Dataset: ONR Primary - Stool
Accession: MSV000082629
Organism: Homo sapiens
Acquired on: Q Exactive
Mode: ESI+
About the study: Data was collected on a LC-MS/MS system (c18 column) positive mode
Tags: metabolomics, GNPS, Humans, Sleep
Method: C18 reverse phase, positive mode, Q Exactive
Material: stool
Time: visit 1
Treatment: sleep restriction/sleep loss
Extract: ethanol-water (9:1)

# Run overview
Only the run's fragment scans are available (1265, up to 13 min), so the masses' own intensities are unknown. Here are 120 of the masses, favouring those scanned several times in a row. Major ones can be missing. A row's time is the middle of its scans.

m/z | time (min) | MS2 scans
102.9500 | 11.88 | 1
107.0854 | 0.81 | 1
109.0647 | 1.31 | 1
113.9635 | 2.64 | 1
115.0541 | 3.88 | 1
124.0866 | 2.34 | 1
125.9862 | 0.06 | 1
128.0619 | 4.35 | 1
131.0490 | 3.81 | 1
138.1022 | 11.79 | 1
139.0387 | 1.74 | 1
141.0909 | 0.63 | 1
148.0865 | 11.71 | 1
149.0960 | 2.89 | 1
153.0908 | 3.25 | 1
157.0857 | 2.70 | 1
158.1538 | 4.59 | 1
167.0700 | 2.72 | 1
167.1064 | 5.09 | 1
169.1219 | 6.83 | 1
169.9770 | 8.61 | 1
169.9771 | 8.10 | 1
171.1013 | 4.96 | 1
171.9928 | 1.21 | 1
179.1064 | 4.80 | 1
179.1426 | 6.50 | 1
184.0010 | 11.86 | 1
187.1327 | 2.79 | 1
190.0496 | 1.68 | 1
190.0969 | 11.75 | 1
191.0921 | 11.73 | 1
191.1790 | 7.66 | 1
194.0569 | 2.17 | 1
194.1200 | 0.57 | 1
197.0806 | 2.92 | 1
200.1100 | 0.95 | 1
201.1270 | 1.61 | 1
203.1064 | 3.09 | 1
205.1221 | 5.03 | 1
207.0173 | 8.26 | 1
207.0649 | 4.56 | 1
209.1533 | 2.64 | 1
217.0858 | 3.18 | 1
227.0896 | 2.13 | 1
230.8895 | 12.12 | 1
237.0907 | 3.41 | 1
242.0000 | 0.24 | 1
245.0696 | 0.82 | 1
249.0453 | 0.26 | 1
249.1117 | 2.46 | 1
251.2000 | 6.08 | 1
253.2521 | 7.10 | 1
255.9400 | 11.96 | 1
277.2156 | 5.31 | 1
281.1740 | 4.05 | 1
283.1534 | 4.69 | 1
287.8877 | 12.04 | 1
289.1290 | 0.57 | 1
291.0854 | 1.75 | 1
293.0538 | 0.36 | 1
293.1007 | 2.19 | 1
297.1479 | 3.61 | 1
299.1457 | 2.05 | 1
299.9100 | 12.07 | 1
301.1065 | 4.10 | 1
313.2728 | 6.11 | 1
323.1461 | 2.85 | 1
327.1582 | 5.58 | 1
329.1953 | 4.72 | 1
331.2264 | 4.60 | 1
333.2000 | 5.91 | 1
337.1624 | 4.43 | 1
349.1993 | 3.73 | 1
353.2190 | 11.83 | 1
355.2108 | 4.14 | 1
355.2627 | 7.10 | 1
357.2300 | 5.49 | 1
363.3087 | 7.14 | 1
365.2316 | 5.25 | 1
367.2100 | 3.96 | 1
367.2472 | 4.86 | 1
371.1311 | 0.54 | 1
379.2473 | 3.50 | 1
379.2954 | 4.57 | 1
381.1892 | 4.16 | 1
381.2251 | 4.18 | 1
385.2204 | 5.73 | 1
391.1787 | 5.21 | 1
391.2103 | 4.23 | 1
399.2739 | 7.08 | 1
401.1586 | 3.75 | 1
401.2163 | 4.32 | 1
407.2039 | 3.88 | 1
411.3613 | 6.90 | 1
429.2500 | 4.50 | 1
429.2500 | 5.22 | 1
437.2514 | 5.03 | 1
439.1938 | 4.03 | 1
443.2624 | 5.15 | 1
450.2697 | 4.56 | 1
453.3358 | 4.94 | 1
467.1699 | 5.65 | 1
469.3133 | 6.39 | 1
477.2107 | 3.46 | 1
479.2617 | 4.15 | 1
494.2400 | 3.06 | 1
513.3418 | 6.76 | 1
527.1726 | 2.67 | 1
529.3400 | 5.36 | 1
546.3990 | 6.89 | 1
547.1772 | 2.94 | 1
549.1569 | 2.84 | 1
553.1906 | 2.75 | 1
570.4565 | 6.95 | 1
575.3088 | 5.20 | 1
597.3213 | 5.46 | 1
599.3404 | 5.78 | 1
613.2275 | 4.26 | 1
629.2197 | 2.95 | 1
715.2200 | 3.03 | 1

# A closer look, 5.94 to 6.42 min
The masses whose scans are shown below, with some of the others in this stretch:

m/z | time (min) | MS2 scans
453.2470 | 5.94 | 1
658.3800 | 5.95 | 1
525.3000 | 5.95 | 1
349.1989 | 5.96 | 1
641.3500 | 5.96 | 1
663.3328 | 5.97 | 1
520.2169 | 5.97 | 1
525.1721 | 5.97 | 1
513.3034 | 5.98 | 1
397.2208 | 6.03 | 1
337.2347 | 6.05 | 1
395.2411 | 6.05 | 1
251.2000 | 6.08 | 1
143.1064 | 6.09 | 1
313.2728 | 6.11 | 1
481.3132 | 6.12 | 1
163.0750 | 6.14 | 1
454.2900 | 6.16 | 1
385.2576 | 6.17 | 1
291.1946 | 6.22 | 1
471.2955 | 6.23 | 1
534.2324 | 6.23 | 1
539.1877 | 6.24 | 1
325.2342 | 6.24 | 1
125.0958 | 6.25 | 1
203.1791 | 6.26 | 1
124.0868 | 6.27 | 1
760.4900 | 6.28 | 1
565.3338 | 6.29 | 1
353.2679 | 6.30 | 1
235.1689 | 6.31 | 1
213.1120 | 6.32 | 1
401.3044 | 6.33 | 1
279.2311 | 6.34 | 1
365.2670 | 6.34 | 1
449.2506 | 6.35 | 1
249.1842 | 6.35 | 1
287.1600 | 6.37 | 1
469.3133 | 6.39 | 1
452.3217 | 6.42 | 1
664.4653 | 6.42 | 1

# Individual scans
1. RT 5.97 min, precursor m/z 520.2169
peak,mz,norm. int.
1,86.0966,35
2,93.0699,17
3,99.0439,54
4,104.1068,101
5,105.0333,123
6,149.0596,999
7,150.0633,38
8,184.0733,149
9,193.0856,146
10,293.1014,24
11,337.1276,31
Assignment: The ion is C26H34NO10+. Confidence 0.99. Likely class: Benzene and substituted derivatives.
Assigned peaks: 193.0856 C11H13O3+; 149.0596 C9H9O2+; 105.0333 C7H5O+; 99.0439 C5H7O2+

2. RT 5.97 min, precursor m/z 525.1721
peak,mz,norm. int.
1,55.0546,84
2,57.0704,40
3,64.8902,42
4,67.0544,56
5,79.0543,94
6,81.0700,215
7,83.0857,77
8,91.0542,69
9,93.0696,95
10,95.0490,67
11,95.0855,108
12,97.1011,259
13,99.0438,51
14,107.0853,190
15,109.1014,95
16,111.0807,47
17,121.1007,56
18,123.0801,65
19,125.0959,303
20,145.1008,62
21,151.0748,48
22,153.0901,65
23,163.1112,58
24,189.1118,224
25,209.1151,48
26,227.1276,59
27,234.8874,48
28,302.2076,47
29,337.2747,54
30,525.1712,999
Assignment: Likely formula C26H30O10 ([M+Na]+, ion C26H30NaO10+). Confidence 0.91. Likely class: Benzene and substituted derivatives. This ion alone may not settle the call.
Assigned peaks: 525.1712 C26H30NaO10+ precursor; 227.1276 C12H19O4+; 209.1151 C10H18NaO3+; 189.1118 C9H17O4+; 163.1112 C11H15O+; 153.0901 C9H13O2+; 151.0748 C9H11O2+; 145.1008 C11H13+; 125.0959 C8H13O+; 123.0801 C8H11O+; 121.1007 C9H13+; 111.0807 C7H11O+; 109.1014 C8H13+; 107.0853 C8H11+; 99.0438 C5H7O2+; 97.1011 C7H13+; 95.0855 C7H11+; 95.0490 C6H7O+; 93.0696 C7H9+; 91.0542 C7H7+; 83.0857 C6H11+; 81.0700 C6H9+; 79.0543 C6H7+; 67.0544 C5H7+; 57.0704 C4H9+; 55.0546 C4H7+

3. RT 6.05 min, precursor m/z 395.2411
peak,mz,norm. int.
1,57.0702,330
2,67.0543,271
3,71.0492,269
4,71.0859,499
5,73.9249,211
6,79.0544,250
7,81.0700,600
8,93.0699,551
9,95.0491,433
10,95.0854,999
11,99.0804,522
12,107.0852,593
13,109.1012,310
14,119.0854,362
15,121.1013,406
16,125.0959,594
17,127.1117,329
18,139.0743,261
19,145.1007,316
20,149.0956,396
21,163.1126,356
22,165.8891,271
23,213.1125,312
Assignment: Tentative composition C20H36NaO6+. This ion alone may not settle the call. Confidence 0.52.
Assigned peaks: 213.1125 C11H17O4+ (loss of C9H19NaO2); 149.0956 C10H13O+; 145.1007 C11H13+; 139.0743 C8H11O2+; 127.1117 C8H15O+; 125.0959 C8H13O+; 121.1013 C9H13+; 119.0854 C9H11+; 109.1012 C8H13+; 107.0852 C8H11+; 99.0804 C6H11O+; 95.0854 C7H11+; 95.0491 C6H7O+; 93.0699 C7H9+; 81.0700 C6H9+; 79.0544 C6H7+; 71.0859 C5H11+; 71.0492 C4H7O+; 67.0543 C5H7+; 57.0702 C4H9+

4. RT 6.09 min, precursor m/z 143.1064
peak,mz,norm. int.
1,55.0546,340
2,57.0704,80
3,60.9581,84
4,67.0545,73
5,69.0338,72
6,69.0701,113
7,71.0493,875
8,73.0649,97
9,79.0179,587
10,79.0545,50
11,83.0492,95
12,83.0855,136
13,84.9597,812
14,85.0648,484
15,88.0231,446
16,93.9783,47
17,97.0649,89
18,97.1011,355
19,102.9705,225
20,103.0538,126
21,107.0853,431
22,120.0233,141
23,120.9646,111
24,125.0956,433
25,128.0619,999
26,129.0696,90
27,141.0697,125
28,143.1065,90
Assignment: The ion is C8H15O2+.

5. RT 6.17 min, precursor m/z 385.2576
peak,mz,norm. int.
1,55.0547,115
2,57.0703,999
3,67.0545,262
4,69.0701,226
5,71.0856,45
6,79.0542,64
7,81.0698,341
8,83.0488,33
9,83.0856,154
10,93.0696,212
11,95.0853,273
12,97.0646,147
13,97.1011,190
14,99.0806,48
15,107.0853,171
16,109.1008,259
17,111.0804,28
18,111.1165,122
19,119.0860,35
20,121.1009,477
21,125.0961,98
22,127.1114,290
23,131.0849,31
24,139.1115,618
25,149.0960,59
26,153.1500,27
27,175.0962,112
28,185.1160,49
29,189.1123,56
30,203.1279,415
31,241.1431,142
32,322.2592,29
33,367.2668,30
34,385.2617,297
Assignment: Tentative composition C21H37O6+. Confidence 0.67.
Assigned peaks: 385.2617 C21H37O6+ precursor; 241.1431 C13H21O4+ (loss of C8H16O2); 203.1279 C10H19O4+ (loss of C11H18O2); 189.1123 C9H17O4+ (loss of C12H20O2); 175.0962 C8H15O4+; 149.0960 C10H13O+; 139.1115 C9H15O+; 127.1114 C8H15O+; 125.0961 C8H13O+; 121.1009 C9H13+; 111.1165 C8H15+; 109.1008 C8H13+; 107.0853 C8H11+; 99.0806 C6H11O+; 97.1011 C7H13+; 97.0646 C6H9O+; 95.0853 C7H11+; 93.0696 C7H9+; 83.0856 C6H11+; 81.0698 C6H9+; 79.0542 C6H7+; 71.0856 C5H11+; 69.0701 C5H9+; 67.0545 C5H7+; 57.0703 C4H9+; 55.0547 C4H7+

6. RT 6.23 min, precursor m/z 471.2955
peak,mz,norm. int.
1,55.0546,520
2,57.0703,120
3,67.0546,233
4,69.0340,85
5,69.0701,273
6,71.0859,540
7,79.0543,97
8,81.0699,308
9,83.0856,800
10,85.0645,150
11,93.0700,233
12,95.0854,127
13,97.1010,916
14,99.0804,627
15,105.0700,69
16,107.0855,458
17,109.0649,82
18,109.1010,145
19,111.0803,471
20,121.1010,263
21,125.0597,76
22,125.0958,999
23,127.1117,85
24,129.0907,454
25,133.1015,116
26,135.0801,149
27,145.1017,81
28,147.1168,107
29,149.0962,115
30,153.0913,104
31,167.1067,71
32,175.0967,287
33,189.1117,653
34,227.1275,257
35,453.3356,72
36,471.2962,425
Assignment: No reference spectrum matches. Candidate ion formulas, none certain: C25H43O8+, score 0.51. Assuming C25H43O8+: fragment formulas: 227.1275 C12H19O4+, 189.1117 C9H17O4+, 175.0967 C8H15O4+, 167.1067 C10H15O2+, 153.0913 C9H13O2+, 149.0962 C10H13O+, 147.1168 C11H15+, 145.1017 C11H13+, 135.0801 C9H11O+, 133.1015 C10H13+, 129.0907 C7H13O2+, 127.1117 C8H15O+, 125.0958 C8H13O+, 125.0597 C7H9O2+, 121.1010 C9H13+, 111.0803 C7H11O+, 109.1010 C8H13+, 109.0649 C7H9O+, 107.0855 C8H11+, 105.0700 C8H9+, 99.0804 C6H11O+, 97.1010 C7H13+, 95.0854 C7H11+, 93.0700 C7H9+, 85.0645 C5H9O+, 83.0856 C6H11+, 81.0699 C6H9+, 79.0543 C6H7+, 71.0859 C5H11+, 69.0701 C5H9+, 69.0340 C4H5O+, 67.0546 C5H7+, 57.0703 C4H9+, 55.0546 C4H7+.

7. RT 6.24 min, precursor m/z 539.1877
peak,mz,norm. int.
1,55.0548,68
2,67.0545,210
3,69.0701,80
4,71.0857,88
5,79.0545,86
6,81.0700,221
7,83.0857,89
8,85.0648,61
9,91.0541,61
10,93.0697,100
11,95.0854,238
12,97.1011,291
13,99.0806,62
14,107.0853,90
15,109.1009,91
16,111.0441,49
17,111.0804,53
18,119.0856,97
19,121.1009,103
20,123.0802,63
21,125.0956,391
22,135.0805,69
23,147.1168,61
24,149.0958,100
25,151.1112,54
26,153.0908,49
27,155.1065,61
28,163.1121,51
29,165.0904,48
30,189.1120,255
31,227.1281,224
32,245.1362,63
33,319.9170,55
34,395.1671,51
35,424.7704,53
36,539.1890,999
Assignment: Likely formula C27H32O10 ([M+Na]+, ion C27H32NaO10+). Confidence 0.91. Likely class: Benzene and substituted derivatives. This ion alone may not settle the call.
Assigned peaks: 539.1890 C27H32NaO10+ precursor; 245.1362 C10H22NaO5+; 227.1281 C12H19O4+; 189.1120 C9H17O4+; 165.0904 C10H13O2+; 163.1121 C11H15O+; 155.1065 C9H15O2+; 153.0908 C9H13O2+; 151.1112 C10H15O+; 149.0958 C10H13O+; 147.1168 C11H15+; 135.0805 C9H11O+; 125.0956 C8H13O+; 123.0802 C8H11O+; 121.1009 C9H13+; 119.0856 C9H11+; 111.0804 C7H11O+; 111.0441 C6H7O2+; 109.1009 C8H13+; 107.0853 C8H11+; 99.0806 C6H11O+; 97.1011 C7H13+; 95.0854 C7H11+; 93.0697 C7H9+; 91.0541 C7H7+; 85.0648 C5H9O+; 83.0857 C6H11+; 81.0700 C6H9+; 79.0545 C6H7+; 71.0857 C5H11+; 69.0701 C5H9+; 67.0545 C5H7+; 55.0548 C4H7+

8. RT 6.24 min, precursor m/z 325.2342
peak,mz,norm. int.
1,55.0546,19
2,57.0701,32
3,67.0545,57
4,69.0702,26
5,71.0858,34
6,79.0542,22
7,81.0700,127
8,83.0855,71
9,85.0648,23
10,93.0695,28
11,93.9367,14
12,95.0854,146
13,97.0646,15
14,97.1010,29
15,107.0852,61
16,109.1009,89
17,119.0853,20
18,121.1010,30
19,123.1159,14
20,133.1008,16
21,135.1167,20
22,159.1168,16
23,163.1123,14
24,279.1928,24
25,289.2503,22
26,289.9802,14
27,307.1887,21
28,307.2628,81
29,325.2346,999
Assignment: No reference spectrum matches. No formula scored well. Precursor loses C2H6O to 279.1928. Fragments with one fitting formula: 121.1010 C9H13+, 119.0853 C9H11+, 109.1009 C8H13+, 107.0852 C8H11+, 97.1010 C7H13+, 97.0646 C6H9O+, 95.0854 C7H11+, 93.0695 C7H9+, 85.0648 C5H9O+, 83.0855 C6H11+, 81.0700 C6H9+, 79.0542 C6H7+, 71.0858 C5H11+, 69.0702 C5H9+, 67.0545 C5H7+, 57.0701 C4H9+, 55.0546 C4H7+.

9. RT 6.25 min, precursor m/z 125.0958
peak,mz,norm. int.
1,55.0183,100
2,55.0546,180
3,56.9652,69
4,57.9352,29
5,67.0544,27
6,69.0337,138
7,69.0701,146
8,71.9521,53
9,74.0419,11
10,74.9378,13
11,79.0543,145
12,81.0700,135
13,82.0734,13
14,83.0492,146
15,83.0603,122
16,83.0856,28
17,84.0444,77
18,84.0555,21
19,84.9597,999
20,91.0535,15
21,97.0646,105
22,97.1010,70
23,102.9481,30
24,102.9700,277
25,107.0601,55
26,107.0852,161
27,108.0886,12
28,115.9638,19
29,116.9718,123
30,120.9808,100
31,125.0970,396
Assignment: Likely formula C8H12O ([M+H]+, ion C8H13O+).

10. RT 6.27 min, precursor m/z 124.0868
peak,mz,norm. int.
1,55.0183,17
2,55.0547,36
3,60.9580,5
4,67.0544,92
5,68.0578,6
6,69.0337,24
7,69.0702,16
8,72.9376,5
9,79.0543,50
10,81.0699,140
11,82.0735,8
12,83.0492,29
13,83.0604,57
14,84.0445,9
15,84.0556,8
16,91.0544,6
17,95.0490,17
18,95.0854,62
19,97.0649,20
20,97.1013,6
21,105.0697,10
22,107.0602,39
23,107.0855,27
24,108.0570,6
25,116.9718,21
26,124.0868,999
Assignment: The ion is C6H10N3+.

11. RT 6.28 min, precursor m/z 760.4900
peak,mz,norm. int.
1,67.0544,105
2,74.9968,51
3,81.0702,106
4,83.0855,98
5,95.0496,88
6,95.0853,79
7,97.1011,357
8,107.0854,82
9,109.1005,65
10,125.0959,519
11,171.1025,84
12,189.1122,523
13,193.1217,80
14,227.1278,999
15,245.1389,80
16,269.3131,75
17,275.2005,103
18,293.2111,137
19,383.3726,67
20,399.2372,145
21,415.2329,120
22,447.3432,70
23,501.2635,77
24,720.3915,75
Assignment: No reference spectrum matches. No formula scored well. Fragments with one fitting formula: 125.0959 C8H13O+, 109.1005 C8H13+, 107.0854 C8H11+, 97.1011 C7H13+, 95.0853 C7H11+, 95.0496 C6H7O+, 83.0855 C6H11+, 81.0702 C6H9+, 67.0544 C5H7+.

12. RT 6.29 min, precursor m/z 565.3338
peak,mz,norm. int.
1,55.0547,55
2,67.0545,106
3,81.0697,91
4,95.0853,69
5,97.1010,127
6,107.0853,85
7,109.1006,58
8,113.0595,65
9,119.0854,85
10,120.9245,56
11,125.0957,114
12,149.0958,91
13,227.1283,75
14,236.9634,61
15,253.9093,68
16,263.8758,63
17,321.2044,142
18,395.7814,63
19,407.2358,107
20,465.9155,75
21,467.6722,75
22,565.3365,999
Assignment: Tentative composition C34H46NO6+. The selected precursor is its M+1 isotope peak. Confidence 0.54.

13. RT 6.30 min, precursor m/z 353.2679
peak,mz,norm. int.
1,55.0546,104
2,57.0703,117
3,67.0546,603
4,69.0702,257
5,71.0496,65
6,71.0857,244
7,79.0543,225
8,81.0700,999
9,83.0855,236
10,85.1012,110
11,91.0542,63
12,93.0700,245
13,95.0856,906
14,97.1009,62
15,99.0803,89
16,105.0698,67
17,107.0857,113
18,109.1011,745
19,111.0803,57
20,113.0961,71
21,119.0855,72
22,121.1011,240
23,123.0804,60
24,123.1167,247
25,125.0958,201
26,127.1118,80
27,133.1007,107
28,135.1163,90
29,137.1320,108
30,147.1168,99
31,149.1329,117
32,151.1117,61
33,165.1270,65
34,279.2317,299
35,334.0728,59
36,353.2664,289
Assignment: The ion is C21H37O4+. Confidence 1.00.
Assigned peaks: 353.2664 C21H37O4+ precursor; 279.2317 C18H31O2+ (loss of C3H6O2); 165.1270 C11H17O+ (loss of C10H20O3); 151.1117 C10H15O+; 149.1329 C11H17+; 147.1168 C11H15+; 137.1320 C10H17+; 135.1163 C10H15+; 133.1007 C10H13+; 127.1118 C8H15O+; 125.0958 C8H13O+; 123.1167 C9H15+; 123.0804 C8H11O+; 121.1011 C9H13+; 119.0855 C9H11+; 113.0961 C7H13O+; 111.0803 C7H11O+; 109.1011 C8H13+; 107.0857 C8H11+; 105.0698 C8H9+; 99.0803 C6H11O+; 97.1009 C7H13+; 95.0856 C7H11+; 93.0700 C7H9+; 91.0542 C7H7+; 85.1012 C6H13+; 83.0855 C6H11+; 81.0700 C6H9+; 79.0543 C6H7+; 71.0857 C5H11+; 71.0496 C4H7O+; 69.0702 C5H9+; 67.0546 C5H7+; 57.0703 C4H9+; 55.0546 C4H7+

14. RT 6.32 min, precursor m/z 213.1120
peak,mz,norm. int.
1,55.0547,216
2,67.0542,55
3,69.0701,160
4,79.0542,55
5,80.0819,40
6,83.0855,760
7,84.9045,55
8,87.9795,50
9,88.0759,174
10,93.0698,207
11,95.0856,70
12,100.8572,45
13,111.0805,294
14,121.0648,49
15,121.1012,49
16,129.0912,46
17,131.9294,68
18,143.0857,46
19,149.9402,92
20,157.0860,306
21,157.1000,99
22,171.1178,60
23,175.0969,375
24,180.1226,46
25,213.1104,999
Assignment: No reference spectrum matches. No formula scored well. Fragments with one fitting formula: 157.0860 C8H13O3+, 129.0912 C7H13O2+, 121.1012 C9H13+, 121.0648 C8H9O+, 111.0805 C7H11O+, 95.0856 C7H11+, 93.0698 C7H9+, 88.0759 C4H10NO+, 83.0855 C6H11+, 79.0542 C6H7+, 69.0701 C5H9+, 67.0542 C5H7+, 55.0547 C4H7+.

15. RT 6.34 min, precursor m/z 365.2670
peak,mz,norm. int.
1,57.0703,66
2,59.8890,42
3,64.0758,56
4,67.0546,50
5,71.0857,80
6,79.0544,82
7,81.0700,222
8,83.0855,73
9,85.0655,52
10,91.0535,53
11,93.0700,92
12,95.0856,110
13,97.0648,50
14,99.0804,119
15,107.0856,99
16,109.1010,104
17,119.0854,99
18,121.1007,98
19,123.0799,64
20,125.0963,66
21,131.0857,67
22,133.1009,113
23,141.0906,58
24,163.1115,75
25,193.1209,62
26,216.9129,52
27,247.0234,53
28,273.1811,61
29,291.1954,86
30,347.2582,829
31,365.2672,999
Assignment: Tentative composition C22H37O4+. Confidence 0.59.
Assigned peaks: 365.2672 C22H37O4+ precursor; 347.2582 C22H35O3+ (loss of H2O); 291.1954 C18H27O3+ (loss of C4H10O); 163.1115 C11H15O+; 141.0906 C8H13O2+; 133.1009 C10H13+; 131.0857 C10H11+; 125.0963 C8H13O+; 123.0799 C8H11O+; 121.1007 C9H13+; 119.0854 C9H11+; 109.1010 C8H13+; 107.0856 C8H11+; 99.0804 C6H11O+; 97.0648 C6H9O+; 95.0856 C7H11+; 93.0700 C7H9+; 91.0535 C7H7+; 85.0655 C5H9O+; 83.0855 C6H11+; 81.0700 C6H9+; 79.0544 C6H7+; 71.0857 C5H11+; 67.0546 C5H7+; 57.0703 C4H9+

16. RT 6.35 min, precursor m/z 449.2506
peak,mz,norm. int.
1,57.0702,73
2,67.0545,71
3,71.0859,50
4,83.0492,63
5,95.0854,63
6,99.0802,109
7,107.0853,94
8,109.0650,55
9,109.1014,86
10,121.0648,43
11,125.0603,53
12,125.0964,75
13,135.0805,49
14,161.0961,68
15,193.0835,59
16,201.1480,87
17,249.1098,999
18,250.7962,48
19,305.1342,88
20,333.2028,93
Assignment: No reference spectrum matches. Candidate ion formulas, none certain: C23H38NaO7+, score 0.19. Fragments with one fitting formula: 125.0964 C8H13O+, 109.1014 C8H13+, 109.0650 C7H9O+, 107.0853 C8H11+, 99.0802 C6H11O+, 95.0854 C7H11+, 83.0492 C5H7O+, 67.0545 C5H7+, 57.0702 C4H9+.

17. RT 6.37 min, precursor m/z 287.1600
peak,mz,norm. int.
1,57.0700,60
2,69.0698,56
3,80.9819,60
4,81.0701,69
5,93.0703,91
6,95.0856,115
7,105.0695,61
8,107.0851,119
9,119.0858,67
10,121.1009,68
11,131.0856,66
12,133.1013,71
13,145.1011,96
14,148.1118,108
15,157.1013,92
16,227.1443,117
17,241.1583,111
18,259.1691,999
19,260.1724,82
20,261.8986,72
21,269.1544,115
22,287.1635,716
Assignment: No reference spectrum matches. No formula scored well. Fragments with one fitting formula: 148.1118 C10H14N+, 145.1011 C11H13+, 133.1013 C10H13+, 131.0856 C10H11+, 121.1009 C9H13+, 119.0858 C9H11+, 107.0851 C8H11+, 105.0695 C8H9+, 95.0856 C7H11+, 93.0703 C7H9+, 81.0701 C6H9+, 69.0698 C5H9+, 57.0700 C4H9+.

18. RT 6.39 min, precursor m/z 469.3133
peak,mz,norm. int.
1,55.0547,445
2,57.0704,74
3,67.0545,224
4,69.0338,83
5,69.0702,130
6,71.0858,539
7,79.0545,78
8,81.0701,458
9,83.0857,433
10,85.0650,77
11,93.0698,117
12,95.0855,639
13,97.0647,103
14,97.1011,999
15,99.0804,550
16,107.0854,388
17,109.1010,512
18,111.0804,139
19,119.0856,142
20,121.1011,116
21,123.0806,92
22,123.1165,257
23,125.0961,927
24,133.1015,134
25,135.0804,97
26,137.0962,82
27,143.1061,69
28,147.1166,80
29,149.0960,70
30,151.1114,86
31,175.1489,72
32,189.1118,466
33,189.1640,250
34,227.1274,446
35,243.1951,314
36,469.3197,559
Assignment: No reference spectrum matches. Candidate ion formulas, none certain: C26H45O7+, score 0.30. Fragments with one fitting formula: 151.1114 C10H15O+, 149.0960 C10H13O+, 147.1166 C11H15+, 137.0962 C9H13O+, 135.0804 C9H11O+, 133.1015 C10H13+, 125.0961 C8H13O+, 123.1165 C9H15+, 123.0806 C8H11O+, 121.1011 C9H13+, 119.0856 C9H11+, 111.0804 C7H11O+, 109.1010 C8H13+, 107.0854 C8H11+, 99.0804 C6H11O+, 97.1011 C7H13+, 97.0647 C6H9O+, 95.0855 C7H11+, 93.0698 C7H9+, 85.0650 C5H9O+, 83.0857 C6H11+, 81.0701 C6H9+, 79.0545 C6H7+, 71.0858 C5H11+, 69.0702 C5H9+, 69.0338 C4H5O+, 67.0545 C5H7+, 57.0704 C4H9+, 55.0547 C4H7+.

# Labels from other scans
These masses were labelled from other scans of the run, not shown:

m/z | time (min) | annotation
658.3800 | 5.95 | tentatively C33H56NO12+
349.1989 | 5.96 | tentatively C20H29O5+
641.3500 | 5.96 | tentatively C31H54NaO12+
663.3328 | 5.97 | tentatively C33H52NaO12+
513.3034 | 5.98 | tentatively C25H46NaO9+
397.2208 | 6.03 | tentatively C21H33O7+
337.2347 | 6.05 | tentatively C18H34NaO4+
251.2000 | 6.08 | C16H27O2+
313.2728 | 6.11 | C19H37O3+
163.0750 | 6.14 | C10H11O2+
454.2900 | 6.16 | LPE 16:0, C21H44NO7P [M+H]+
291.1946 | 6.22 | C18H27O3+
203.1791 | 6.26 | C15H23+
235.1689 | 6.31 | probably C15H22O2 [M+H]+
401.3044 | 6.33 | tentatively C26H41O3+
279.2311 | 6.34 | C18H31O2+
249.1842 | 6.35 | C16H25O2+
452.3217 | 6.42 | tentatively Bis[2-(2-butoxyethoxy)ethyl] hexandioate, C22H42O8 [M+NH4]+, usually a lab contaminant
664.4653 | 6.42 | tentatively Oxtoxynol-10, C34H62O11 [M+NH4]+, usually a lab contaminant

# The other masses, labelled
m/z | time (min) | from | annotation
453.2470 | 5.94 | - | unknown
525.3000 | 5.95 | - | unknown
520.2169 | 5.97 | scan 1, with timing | probably [M+NH4]+ of the molecule that gives 525.1721 (C26H30O10)
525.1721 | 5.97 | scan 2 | probably C26H30O10 [M+Na]+
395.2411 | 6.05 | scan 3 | tentatively C20H36NaO6+
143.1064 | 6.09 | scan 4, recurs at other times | probably C8H15O2+ (perhaps background, or a peak's tail)
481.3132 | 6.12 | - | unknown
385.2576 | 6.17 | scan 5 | tentatively C21H37O6+
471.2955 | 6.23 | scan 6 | unknown
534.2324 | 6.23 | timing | probably [M+NH4]+ of the molecule that gives 539.1877 (C27H32O10)
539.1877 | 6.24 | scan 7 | probably C27H32O10 [M+Na]+
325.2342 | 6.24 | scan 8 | unknown
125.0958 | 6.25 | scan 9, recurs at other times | probably C8H12O [M+H]+ (perhaps background, or a peak's tail)
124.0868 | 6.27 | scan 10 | probably C6H10N3+
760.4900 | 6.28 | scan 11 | unknown
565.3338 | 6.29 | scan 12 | perhaps an isotope peak of C34H46NO6+
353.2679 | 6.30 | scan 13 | C21H37O4+
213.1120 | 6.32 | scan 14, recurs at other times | unknown (perhaps background, or a peak's tail)
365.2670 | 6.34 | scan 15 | tentatively C22H37O4+
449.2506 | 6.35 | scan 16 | unknown
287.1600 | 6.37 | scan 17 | unknown
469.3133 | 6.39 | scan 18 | unknown

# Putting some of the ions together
- At 5.97 min, 2 masses probably come from one molecule, C26H30O10: 525.1721 [M+Na]+ and 520.2169 [M+NH4]+.
- At 6.24 min, 2 masses probably come from one molecule, C27H32O10: 539.1877 [M+Na]+ and 534.2324 [M+NH4]+.